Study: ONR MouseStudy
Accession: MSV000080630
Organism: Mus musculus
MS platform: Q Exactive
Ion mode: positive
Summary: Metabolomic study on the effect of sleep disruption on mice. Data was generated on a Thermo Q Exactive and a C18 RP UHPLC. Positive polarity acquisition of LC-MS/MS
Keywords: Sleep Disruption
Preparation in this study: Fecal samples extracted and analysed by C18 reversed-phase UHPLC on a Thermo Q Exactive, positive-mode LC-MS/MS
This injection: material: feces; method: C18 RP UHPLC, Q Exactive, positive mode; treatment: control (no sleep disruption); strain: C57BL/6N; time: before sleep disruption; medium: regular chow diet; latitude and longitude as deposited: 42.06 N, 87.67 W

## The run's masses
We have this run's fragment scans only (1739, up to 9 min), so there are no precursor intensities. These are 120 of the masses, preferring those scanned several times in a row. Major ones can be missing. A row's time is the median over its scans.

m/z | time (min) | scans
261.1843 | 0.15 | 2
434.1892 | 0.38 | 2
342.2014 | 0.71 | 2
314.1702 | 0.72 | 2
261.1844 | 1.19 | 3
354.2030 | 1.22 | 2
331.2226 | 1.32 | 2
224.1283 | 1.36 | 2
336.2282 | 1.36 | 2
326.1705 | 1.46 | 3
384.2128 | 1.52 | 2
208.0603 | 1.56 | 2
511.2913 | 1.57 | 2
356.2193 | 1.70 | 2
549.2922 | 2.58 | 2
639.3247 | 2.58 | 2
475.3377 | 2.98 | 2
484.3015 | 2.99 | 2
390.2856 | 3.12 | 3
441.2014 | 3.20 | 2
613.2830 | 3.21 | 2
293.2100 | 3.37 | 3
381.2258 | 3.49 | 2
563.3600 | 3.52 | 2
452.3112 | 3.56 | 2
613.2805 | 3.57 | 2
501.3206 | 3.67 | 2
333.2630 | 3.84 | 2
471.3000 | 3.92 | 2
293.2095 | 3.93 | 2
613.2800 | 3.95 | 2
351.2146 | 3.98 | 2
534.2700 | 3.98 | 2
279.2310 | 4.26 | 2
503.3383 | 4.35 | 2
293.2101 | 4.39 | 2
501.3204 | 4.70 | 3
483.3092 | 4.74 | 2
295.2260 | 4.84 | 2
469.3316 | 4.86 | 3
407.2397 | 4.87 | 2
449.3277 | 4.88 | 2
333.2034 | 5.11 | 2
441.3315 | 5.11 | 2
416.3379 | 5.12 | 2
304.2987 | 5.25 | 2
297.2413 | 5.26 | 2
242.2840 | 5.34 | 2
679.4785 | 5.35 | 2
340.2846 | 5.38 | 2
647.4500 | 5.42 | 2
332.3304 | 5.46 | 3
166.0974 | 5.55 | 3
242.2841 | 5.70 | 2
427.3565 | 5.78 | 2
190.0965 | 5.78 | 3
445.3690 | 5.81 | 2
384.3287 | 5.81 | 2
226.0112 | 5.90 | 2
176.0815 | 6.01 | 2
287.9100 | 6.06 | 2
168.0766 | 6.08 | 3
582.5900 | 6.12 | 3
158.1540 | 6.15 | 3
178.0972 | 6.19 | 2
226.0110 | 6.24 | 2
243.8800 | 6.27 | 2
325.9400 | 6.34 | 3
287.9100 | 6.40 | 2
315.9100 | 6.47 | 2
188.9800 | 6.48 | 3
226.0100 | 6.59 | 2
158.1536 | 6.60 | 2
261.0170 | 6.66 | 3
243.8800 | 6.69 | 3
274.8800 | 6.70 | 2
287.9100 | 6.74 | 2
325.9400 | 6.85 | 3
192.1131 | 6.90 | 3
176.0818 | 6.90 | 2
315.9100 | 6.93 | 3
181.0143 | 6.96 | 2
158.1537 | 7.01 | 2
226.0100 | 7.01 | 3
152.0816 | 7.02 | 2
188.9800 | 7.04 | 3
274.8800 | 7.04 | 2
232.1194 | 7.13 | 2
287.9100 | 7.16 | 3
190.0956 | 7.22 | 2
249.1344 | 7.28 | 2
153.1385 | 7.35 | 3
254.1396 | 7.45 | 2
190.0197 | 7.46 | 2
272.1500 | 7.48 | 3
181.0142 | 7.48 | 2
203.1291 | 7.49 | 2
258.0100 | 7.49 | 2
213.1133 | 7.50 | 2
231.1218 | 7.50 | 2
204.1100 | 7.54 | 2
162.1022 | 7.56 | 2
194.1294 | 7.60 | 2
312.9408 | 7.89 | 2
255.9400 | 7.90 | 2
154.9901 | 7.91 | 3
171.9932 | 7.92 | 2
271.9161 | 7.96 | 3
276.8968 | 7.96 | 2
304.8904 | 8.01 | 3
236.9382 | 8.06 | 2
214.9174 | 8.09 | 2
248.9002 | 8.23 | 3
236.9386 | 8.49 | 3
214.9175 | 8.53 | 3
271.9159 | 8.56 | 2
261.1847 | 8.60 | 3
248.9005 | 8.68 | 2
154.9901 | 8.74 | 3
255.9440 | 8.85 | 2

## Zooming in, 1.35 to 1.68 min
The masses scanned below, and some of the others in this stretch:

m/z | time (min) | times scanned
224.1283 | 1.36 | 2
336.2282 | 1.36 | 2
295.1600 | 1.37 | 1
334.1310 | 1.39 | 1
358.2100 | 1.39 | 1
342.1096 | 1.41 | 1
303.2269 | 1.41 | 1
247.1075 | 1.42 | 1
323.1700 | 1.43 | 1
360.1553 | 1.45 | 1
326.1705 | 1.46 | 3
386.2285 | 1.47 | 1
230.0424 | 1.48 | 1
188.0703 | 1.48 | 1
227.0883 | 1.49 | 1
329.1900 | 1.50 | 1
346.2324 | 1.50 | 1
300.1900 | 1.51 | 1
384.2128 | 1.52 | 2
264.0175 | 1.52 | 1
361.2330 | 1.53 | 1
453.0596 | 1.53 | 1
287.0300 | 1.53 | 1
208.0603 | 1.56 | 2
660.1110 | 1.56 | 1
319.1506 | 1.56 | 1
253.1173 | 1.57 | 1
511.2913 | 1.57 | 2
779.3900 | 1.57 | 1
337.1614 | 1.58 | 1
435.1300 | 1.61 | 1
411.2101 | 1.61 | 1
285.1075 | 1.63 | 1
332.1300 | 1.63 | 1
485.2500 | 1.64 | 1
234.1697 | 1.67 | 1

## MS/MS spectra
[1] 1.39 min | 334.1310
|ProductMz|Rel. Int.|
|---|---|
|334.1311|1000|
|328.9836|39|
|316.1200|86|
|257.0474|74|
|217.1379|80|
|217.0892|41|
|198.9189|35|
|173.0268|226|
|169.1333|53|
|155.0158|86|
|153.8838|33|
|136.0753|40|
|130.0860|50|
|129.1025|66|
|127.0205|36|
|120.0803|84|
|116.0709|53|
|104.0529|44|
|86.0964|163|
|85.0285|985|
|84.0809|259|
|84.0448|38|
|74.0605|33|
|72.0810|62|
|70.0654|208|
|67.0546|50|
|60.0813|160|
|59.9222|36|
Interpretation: Ion C14H24NO6S+, likely [M+H]+ of C14H23NO6S; structure open. Class: Fatty Acyls.
Fragment ions:
  334.1311 = C14H24NO6S+ (precursor)
  316.1200 = C14H22NO5S+ loss of H2O
  257.0474 = C11H13O5S+
  217.0892 = C10H17O3S+
  173.0268 = C7H9O3S+
  155.0158 = C7H7O2S+
  136.0753 = C8H10NO+
  130.0860 = C6H12NO2+
  120.0803 = C8H10N+
  116.0709 = C5H10NO2+
  104.0529 = C4H10NS+
  86.0964 = C5H12N+
  85.0285 = C4H5O2+
  84.0809 = C5H10N+
  72.0810 = C4H10N+
  70.0654 = C4H8N+
  67.0546 = C5H7+
  60.0813 = C3H10N+

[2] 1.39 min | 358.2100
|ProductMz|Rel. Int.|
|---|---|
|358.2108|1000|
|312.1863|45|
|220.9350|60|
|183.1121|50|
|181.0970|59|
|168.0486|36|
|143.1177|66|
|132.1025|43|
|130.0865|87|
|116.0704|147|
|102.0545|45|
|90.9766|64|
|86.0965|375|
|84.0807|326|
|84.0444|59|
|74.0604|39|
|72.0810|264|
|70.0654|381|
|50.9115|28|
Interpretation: Ion C18H29N3NaO3+, likely [M+Na]+ of C18H29N3O3; structure open. Another ion of the same compound would help confirm this.
Fragment ions:
  358.2108 = C18H29N3NaO3+ (precursor)
  183.1121 = C9H15N2O2+
  181.0970 = C9H13N2O2+
  143.1177 = C7H15N2O+
  132.1025 = C6H14NO2+
  130.0865 = C6H12NO2+
  116.0704 = C5H10NO2+
  102.0545 = C4H8NO2+
  86.0965 = C5H12N+
  84.0807 = C5H10N+
  84.0444 = C4H6NO+
  74.0604 = C3H8NO+
  72.0810 = C4H10N+
  70.0654 = C4H8N+

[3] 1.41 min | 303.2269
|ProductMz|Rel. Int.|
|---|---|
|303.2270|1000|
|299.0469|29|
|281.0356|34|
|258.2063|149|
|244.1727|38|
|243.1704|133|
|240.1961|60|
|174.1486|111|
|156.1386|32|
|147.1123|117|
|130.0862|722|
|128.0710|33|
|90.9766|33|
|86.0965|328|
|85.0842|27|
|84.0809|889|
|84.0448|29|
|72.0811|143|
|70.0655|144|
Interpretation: Level 3: related to the [M+H]+ ion of Lys-C8:0, CCCCCCCC(=O)NC(CCCCN)C(=O)O, with +CH2O (+30.0106 Da). Formula C15H30N2O4, [M+H]+. The formula is firmer than the structure.
Fragment ions:
  303.2270 = C15H31N2O4+ (precursor)
  258.2063 = C14H28NO3+ loss of CH3NO
  240.1961 = C14H26NO2+ loss of CH5NO2
  174.1486 = C9H20NO2+
  156.1386 = C9H18NO+
  147.1123 = C6H15N2O2+
  130.0862 = C6H12NO2+
  128.0710 = C6H10NO2+
  86.0965 = C5H12N+
  84.0809 = C5H10N+
  84.0448 = C4H6NO+
  72.0811 = C4H10N+
  70.0655 = C4H8N+

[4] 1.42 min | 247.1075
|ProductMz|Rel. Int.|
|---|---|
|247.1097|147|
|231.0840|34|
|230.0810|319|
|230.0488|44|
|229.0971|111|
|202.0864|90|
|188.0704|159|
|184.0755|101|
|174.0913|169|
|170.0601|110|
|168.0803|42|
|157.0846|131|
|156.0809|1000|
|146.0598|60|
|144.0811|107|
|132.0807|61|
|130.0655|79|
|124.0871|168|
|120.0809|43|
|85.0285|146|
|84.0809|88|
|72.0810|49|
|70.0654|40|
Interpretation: Ion C13H15N2O3+, likely [M+H]+ of C13H14N2O3; structure open.
Fragment ions:
  247.1097 = C13H15N2O3+ (precursor)
  230.0810 = C13H12NO3+ loss of NH3
  229.0971 = C13H13N2O2+ loss of H2O
  202.0864 = C12H12NO2+ loss of CH3NO
  188.0704 = C11H10NO2+ loss of C2H5NO
  184.0755 = C12H10NO+ loss of CH5NO2
  174.0913 = C11H12NO+ loss of C2H3NO2
  170.0601 = C11H8NO+ loss of C2H7NO2
  168.0803 = C12H10N+ loss of CH5NO3
  156.0809 = C11H10N+ loss of C2H5NO3
  146.0598 = C9H8NO+
  144.0811 = C10H10N+
  132.0807 = C9H10N+
  130.0655 = C9H8N+
  120.0809 = C8H10N+
  85.0285 = C4H5O2+
  84.0809 = C5H10N+
  72.0810 = C4H10N+
  70.0654 = C4H8N+
Ranked candidates for C13H14N2O3 [M+H]+:
  O=C(O)C1Cc2c([nH]c3ccccc23)C(CO)N1 0.43
  2-amino-5-(1H-indol-3-yl)-4-oxopentanoic acid, NC(CC(=O)Cc1c[nH]c2ccccc12)C(=O)O 0.04
  something else 0.53

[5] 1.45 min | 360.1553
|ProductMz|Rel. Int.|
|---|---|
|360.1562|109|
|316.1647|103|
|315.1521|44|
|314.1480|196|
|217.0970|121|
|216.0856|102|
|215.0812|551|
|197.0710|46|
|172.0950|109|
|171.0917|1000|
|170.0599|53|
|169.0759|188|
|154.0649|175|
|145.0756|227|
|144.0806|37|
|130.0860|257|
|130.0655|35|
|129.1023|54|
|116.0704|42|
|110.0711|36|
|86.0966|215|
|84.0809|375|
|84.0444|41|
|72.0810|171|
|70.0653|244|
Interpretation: Ion C18H22N3O5+, likely [M+H]+ of C18H21N3O5; structure open.
Fragment ions:
  360.1562 = C18H22N3O5+ (precursor)
  316.1647 = C17H22N3O3+ loss of CO2
  314.1480 = C17H20N3O3+ loss of CH2O2
  217.0970 = C12H13N2O2+
  215.0812 = C12H11N2O2+
  197.0710 = C12H9N2O+
  171.0917 = C11H11N2+
  170.0599 = C11H8NO+
  169.0759 = C11H9N2+
  154.0649 = C11H8N+
  145.0756 = C9H9N2+
  130.0860 = C6H12NO2+
  129.1023 = C6H13N2O+
  116.0704 = C5H10NO2+
  86.0966 = C5H12N+
  84.0809 = C5H10N+
  84.0444 = C4H6NO+
  72.0810 = C4H10N+
  70.0653 = C4H8N+
Ranked candidates for C18H21N3O5 [M+H]+:
  CC(C)C(NC(=O)C1Cc2c([nH]c3ccccc23)C(C(=O)O)N1)C(=O)O (in silico) 0.10
  something else 0.90

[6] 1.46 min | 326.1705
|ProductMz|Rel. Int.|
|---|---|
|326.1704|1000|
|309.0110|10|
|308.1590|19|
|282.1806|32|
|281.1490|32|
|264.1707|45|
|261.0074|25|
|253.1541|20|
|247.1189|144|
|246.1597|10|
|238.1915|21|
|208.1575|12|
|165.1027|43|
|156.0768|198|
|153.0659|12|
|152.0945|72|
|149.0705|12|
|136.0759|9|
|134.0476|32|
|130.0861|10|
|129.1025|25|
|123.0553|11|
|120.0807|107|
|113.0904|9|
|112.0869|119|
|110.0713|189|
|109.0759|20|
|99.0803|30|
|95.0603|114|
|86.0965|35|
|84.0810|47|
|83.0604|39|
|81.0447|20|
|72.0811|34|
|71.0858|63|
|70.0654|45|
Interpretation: Ion C15H24N3O5+, likely [M+H]+ of C15H23N3O5; structure open. Class: Carboxylic acids and derivatives.
Fragment ions:
  326.1704 = C15H24N3O5+ (precursor)
  308.1590 = C15H22N3O4+ loss of H2O
  282.1806 = C14H24N3O3+ loss of CO2
  281.1490 = C14H21N2O4+ loss of CH3NO
  264.1707 = C14H22N3O2+ loss of CH2O3
  253.1541 = C13H21N2O3+ loss of C2H3NO2
  247.1189 = C14H17NO3+•
  246.1597 = C14H20N3O+ loss of CH4O4
  238.1915 = C13H24N3O+ loss of C2O4
  165.1027 = C9H13N2O+
  156.0768 = C6H10N3O2+
  153.0659 = C7H9N2O2+
  152.0945 = C8H12N2O+•
  149.0705 = C8H9N2O+
  136.0759 = C8H10NO+
  134.0476 = C7H6N2O+•
  130.0861 = C6H12NO2+
  129.1025 = C6H13N2O+
  123.0553 = C6H7N2O+
  120.0807 = C8H10N+
  112.0869 = C5H10N3+
  110.0713 = C5H8N3+
  109.0759 = C6H9N2+
  99.0803 = C6H11O+
  95.0603 = C5H7N2+
  86.0965 = C5H12N+
  84.0810 = C5H10N+
  83.0604 = C4H7N2+
  81.0447 = C4H5N2+
  72.0811 = C4H10N+
  71.0858 = C5H11+
  70.0654 = C4H8N+

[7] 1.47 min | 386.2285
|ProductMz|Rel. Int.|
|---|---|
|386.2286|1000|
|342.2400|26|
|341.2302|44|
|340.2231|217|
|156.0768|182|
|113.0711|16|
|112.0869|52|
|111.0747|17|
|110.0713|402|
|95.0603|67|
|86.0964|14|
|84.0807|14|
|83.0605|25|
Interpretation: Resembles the [M+H]+ spectrum of a known compound (CCCCCC(C)NC(Cc1cnc[nH]1)C(=O)O, m/z 254.1863); the precursor differs by +C5H8O4. Ion C18H32N3O6+, neutral C18H31N3O6. The scaffold is a hypothesis.
Fragment ions:
  386.2286 = C18H32N3O6+ (precursor)
  342.2400 = C17H32N3O4+ loss of CO2
  340.2231 = C17H30N3O4+ loss of CH2O2
  156.0768 = C6H10N3O2+
  112.0869 = C5H10N3+
  110.0713 = C5H8N3+
  95.0603 = C5H7N2+
  83.0605 = C4H7N2+

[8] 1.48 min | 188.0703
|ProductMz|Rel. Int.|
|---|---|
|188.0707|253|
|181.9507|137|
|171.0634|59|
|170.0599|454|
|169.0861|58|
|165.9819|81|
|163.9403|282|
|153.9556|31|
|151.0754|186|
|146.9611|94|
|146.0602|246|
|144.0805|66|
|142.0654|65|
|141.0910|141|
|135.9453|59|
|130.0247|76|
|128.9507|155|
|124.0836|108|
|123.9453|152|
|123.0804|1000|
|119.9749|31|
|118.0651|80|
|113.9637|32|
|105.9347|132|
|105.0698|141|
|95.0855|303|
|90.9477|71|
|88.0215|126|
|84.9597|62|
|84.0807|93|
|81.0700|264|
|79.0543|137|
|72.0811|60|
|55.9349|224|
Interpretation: The ion is C11H10NO2+. May be an in-source fragment. Much of the strong signal is not assigned to this ion.

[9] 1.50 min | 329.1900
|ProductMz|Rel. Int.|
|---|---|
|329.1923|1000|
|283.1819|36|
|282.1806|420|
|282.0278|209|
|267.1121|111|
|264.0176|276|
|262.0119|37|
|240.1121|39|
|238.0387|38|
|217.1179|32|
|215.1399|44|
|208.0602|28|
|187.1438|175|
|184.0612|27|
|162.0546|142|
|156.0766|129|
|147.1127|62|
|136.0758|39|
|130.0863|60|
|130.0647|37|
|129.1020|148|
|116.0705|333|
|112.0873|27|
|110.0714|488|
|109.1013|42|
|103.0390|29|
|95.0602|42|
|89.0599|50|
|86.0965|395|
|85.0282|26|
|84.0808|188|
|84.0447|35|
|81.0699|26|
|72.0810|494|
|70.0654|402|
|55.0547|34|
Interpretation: Small ions: 116.0705 C5H10NO2+, 109.1013 C8H13+, 103.0390 C4H7O3+, 95.0602 C5H7N2+, 89.0599 C4H9O2+, 86.0965 C5H12N+, 85.0282 C4H5O2+, 84.0808 C5H10N+, 84.0447 C4H6NO+, 81.0699 C6H9+, 72.0810 C4H10N+, 70.0654 C4H8N+, 55.0547 C4H7+. Often a marker: 86.0965 (leucine or isoleucine immonium), 84.0808 (lysine or pipecolate immonium), 70.0654 (proline immonium); isomers are possible. Formula: undetermined. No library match.

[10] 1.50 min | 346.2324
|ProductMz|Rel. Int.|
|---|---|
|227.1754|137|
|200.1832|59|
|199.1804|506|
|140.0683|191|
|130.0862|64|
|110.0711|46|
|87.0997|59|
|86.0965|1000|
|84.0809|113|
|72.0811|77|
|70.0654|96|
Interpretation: Tentatively Leu-Leu-Thr, CC(C)CC(N)C(=O)NC(CC(C)C)C(=O)NC(C(=O)O)C(C)O or a related isomer (C16H31N3O5, [M+H]+). Class: Polypeptides.
Fragment ions:
  227.1754 = C12H23N2O2+
  199.1804 = C11H23N2O+
  130.0862 = C6H12NO2+
  110.0711 = C5H8N3+
  86.0965 = C5H12N+
  84.0809 = C5H10N+
  72.0811 = C4H10N+
  70.0654 = C4H8N+

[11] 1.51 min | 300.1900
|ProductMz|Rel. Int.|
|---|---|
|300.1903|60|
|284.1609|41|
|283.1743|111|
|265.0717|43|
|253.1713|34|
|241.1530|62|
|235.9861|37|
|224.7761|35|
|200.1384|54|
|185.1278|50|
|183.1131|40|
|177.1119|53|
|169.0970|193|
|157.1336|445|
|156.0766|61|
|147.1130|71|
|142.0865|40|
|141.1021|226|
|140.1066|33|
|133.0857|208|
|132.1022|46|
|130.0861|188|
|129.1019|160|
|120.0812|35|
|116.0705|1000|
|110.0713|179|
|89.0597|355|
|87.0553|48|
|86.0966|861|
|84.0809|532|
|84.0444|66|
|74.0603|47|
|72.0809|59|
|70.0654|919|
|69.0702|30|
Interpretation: Ion C14H26N3O4+, likely [M+H]+ of C14H25N3O4; structure open. Class: Carboxylic acids and derivatives.
Fragment ions:
  300.1903 = C14H26N3O4+ (precursor)
  284.1609 = C13H22N3O4+ loss of CH4
  241.1530 = C12H21N2O3+ loss of C2H5NO
  200.1384 = C9H18N3O2+
  185.1278 = C9H17N2O2+
  183.1131 = C9H15N2O2+
  169.0970 = C8H13N2O2+
  157.1336 = C8H17N2O+
  156.0766 = C6H10N3O2+
  147.1130 = C6H15N2O2+
  141.1021 = C7H13N2O+
  132.1022 = C6H14NO2+
  130.0861 = C6H12NO2+
  129.1019 = C6H13N2O+
  116.0705 = C5H10NO2+
  110.0713 = C5H8N3+
  87.0553 = C3H7N2O+
  86.0966 = C5H12N+
  84.0809 = C5H10N+
  84.0444 = C4H6NO+
  74.0603 = C3H8NO+
  72.0809 = C4H10N+
  70.0654 = C4H8N+
Ranked candidates for C14H25N3O4 [M+H]+:
  Ala-Ile-Pro, CCC(C)C(NC(=O)C(C)N)C(=O)N1CCCC1C(=O)O 0.50
  Ala-Leu-Pro, CC(C)CC(NC(=O)C(C)N)C(=O)N1CCCC1C(=O)O 0.04
  Leu-Ala-Pro, CC(C)CC(N)C(=O)NC(C)C(=O)N1CCCC1C(=O)O 0.03
  something else 0.43

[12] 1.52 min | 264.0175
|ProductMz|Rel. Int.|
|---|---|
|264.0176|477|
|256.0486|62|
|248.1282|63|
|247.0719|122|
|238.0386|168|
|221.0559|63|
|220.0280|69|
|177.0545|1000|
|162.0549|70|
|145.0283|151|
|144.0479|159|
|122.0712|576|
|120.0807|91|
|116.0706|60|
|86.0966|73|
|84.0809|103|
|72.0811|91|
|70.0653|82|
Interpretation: Small ions: 70.0653 C4H8N+. Formula: undetermined. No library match.

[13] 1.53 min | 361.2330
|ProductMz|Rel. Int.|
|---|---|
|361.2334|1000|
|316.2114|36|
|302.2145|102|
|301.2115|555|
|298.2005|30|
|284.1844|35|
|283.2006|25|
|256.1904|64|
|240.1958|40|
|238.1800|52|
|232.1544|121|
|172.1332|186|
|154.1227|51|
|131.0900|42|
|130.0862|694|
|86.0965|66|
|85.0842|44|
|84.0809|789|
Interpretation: Ion C17H33N2O6+, likely [M+H]+ of C17H32N2O6; structure open. Class: Carboxylic acids and derivatives.
Fragment ions:
  361.2334 = C17H33N2O6+ (precursor)
  316.2114 = C16H30NO5+ loss of CH3NO
  301.2115 = C15H29N2O4+ loss of C2H4O2
  284.1844 = C15H26NO4+ loss of C2H7NO2
  256.1904 = C14H26NO3+
  240.1958 = C14H26NO2+
  238.1800 = C14H24NO2+
  232.1544 = C11H22NO4+
  172.1332 = C9H18NO2+
  154.1227 = C9H16NO+
  130.0862 = C6H12NO2+
  86.0965 = C5H12N+
  84.0809 = C5H10N+

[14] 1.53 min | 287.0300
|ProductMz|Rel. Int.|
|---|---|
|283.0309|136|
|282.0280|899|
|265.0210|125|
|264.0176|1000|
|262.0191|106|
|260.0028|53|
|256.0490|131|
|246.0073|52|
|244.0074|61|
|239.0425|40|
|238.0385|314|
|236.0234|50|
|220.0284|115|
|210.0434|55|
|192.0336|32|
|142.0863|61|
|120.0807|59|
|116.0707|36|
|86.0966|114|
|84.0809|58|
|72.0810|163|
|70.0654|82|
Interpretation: Small ions: 86.0966 C5H12N+, 84.0809 C5H10N+, 72.0810 C4H10N+, 70.0654 C4H8N+. Formula: undetermined. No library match.

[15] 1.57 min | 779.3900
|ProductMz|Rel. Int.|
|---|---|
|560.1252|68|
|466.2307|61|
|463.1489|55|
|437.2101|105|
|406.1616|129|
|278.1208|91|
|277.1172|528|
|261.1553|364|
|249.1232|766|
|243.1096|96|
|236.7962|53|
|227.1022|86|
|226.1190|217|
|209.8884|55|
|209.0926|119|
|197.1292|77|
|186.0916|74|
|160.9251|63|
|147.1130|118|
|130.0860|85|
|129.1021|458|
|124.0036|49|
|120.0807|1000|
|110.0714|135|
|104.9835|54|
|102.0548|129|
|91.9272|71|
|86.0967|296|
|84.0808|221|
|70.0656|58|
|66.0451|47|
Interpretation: Ion C35H55N8O12+, likely [M+H]+ of C35H54N8O12; structure open. Class: Carboxylic acids and derivatives.
Fragment ions:
  463.1489 = C20H23N4O9+
  249.1232 = C13H17N2O3+
  227.1022 = C10H15N2O4+
  226.1190 = C10H16N3O3+
  209.0926 = C10H13N2O3+
  197.1292 = C10H17N2O2+
  186.0916 = C12H12NO+
  147.1130 = C6H15N2O2+
  130.0860 = C6H12NO2+
  129.1021 = C6H13N2O+
  120.0807 = C8H10N+
  110.0714 = C5H8N3+
  102.0548 = C4H8NO2+
  86.0967 = C5H12N+
  84.0808 = C5H10N+
  70.0656 = C4H8N+

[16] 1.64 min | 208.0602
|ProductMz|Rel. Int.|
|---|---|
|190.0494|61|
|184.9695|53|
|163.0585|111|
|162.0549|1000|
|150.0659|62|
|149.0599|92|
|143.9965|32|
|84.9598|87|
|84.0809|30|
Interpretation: Ion C10H10NO4+, likely [M+H]+ of C10H9NO4; structure open.
Fragment ions:
  190.0494 = C10H8NO3+ loss of H2O
  162.0549 = C9H8NO2+ loss of CH2O2
  149.0599 = C9H9O2+ loss of CHNO2

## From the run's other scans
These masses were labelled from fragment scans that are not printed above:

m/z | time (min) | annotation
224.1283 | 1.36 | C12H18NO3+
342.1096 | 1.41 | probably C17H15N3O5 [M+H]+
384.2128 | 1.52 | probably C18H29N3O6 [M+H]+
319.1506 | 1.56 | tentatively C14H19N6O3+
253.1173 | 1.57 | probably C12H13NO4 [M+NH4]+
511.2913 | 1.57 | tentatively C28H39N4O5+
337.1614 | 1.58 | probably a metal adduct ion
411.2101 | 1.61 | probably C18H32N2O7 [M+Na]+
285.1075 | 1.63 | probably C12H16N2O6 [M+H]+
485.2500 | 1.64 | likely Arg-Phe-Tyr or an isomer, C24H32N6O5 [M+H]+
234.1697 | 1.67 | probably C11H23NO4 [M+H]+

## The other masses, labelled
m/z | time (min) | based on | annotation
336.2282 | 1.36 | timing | probably [M+H]+ of the molecule that gives 358.2100 (C18H29N3O3)
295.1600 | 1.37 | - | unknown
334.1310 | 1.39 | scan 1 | probably C14H23NO6S [M+H]+
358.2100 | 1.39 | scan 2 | probably C18H29N3O3 [M+Na]+
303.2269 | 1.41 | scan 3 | probably C15H30N2O4 [M+H]+
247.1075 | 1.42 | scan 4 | probably C13H14N2O3 [M+H]+
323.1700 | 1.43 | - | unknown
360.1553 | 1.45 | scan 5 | probably C18H21N3O5 [M+H]+
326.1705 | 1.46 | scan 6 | probably C15H23N3O5 [M+H]+
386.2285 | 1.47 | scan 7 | probably C18H31N3O6 [M+H]+
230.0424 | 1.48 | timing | probably [M+Na]+ of the molecule that gives 208.0603 (C10H9NO4)
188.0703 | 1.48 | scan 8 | probably C11H10NO2+ (the spectrum may be mixed)
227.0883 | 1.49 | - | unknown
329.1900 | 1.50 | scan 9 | unknown
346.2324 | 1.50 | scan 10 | tentatively Leu-Leu-Thr or an isomer, C16H31N3O5 [M+H]+
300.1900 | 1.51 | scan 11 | probably C14H25N3O4 [M+H]+
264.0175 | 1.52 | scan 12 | unknown
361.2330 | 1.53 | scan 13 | probably C17H32N2O6 [M+H]+
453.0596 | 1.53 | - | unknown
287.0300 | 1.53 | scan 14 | unknown
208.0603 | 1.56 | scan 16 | probably C10H9NO4 [M+H]+
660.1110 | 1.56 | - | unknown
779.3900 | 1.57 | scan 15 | probably C35H54N8O12 [M+H]+
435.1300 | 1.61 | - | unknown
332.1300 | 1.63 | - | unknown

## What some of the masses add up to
- At 1.39 min, 2 masses probably come from one molecule, C18H29N3O3: 358.2100 [M+Na]+ and 336.2282 [M+H]+.
- At 1.56 min, 2 masses probably come from one molecule, C10H9NO4: 208.0603 [M+H]+ and 230.0424 [M+Na]+.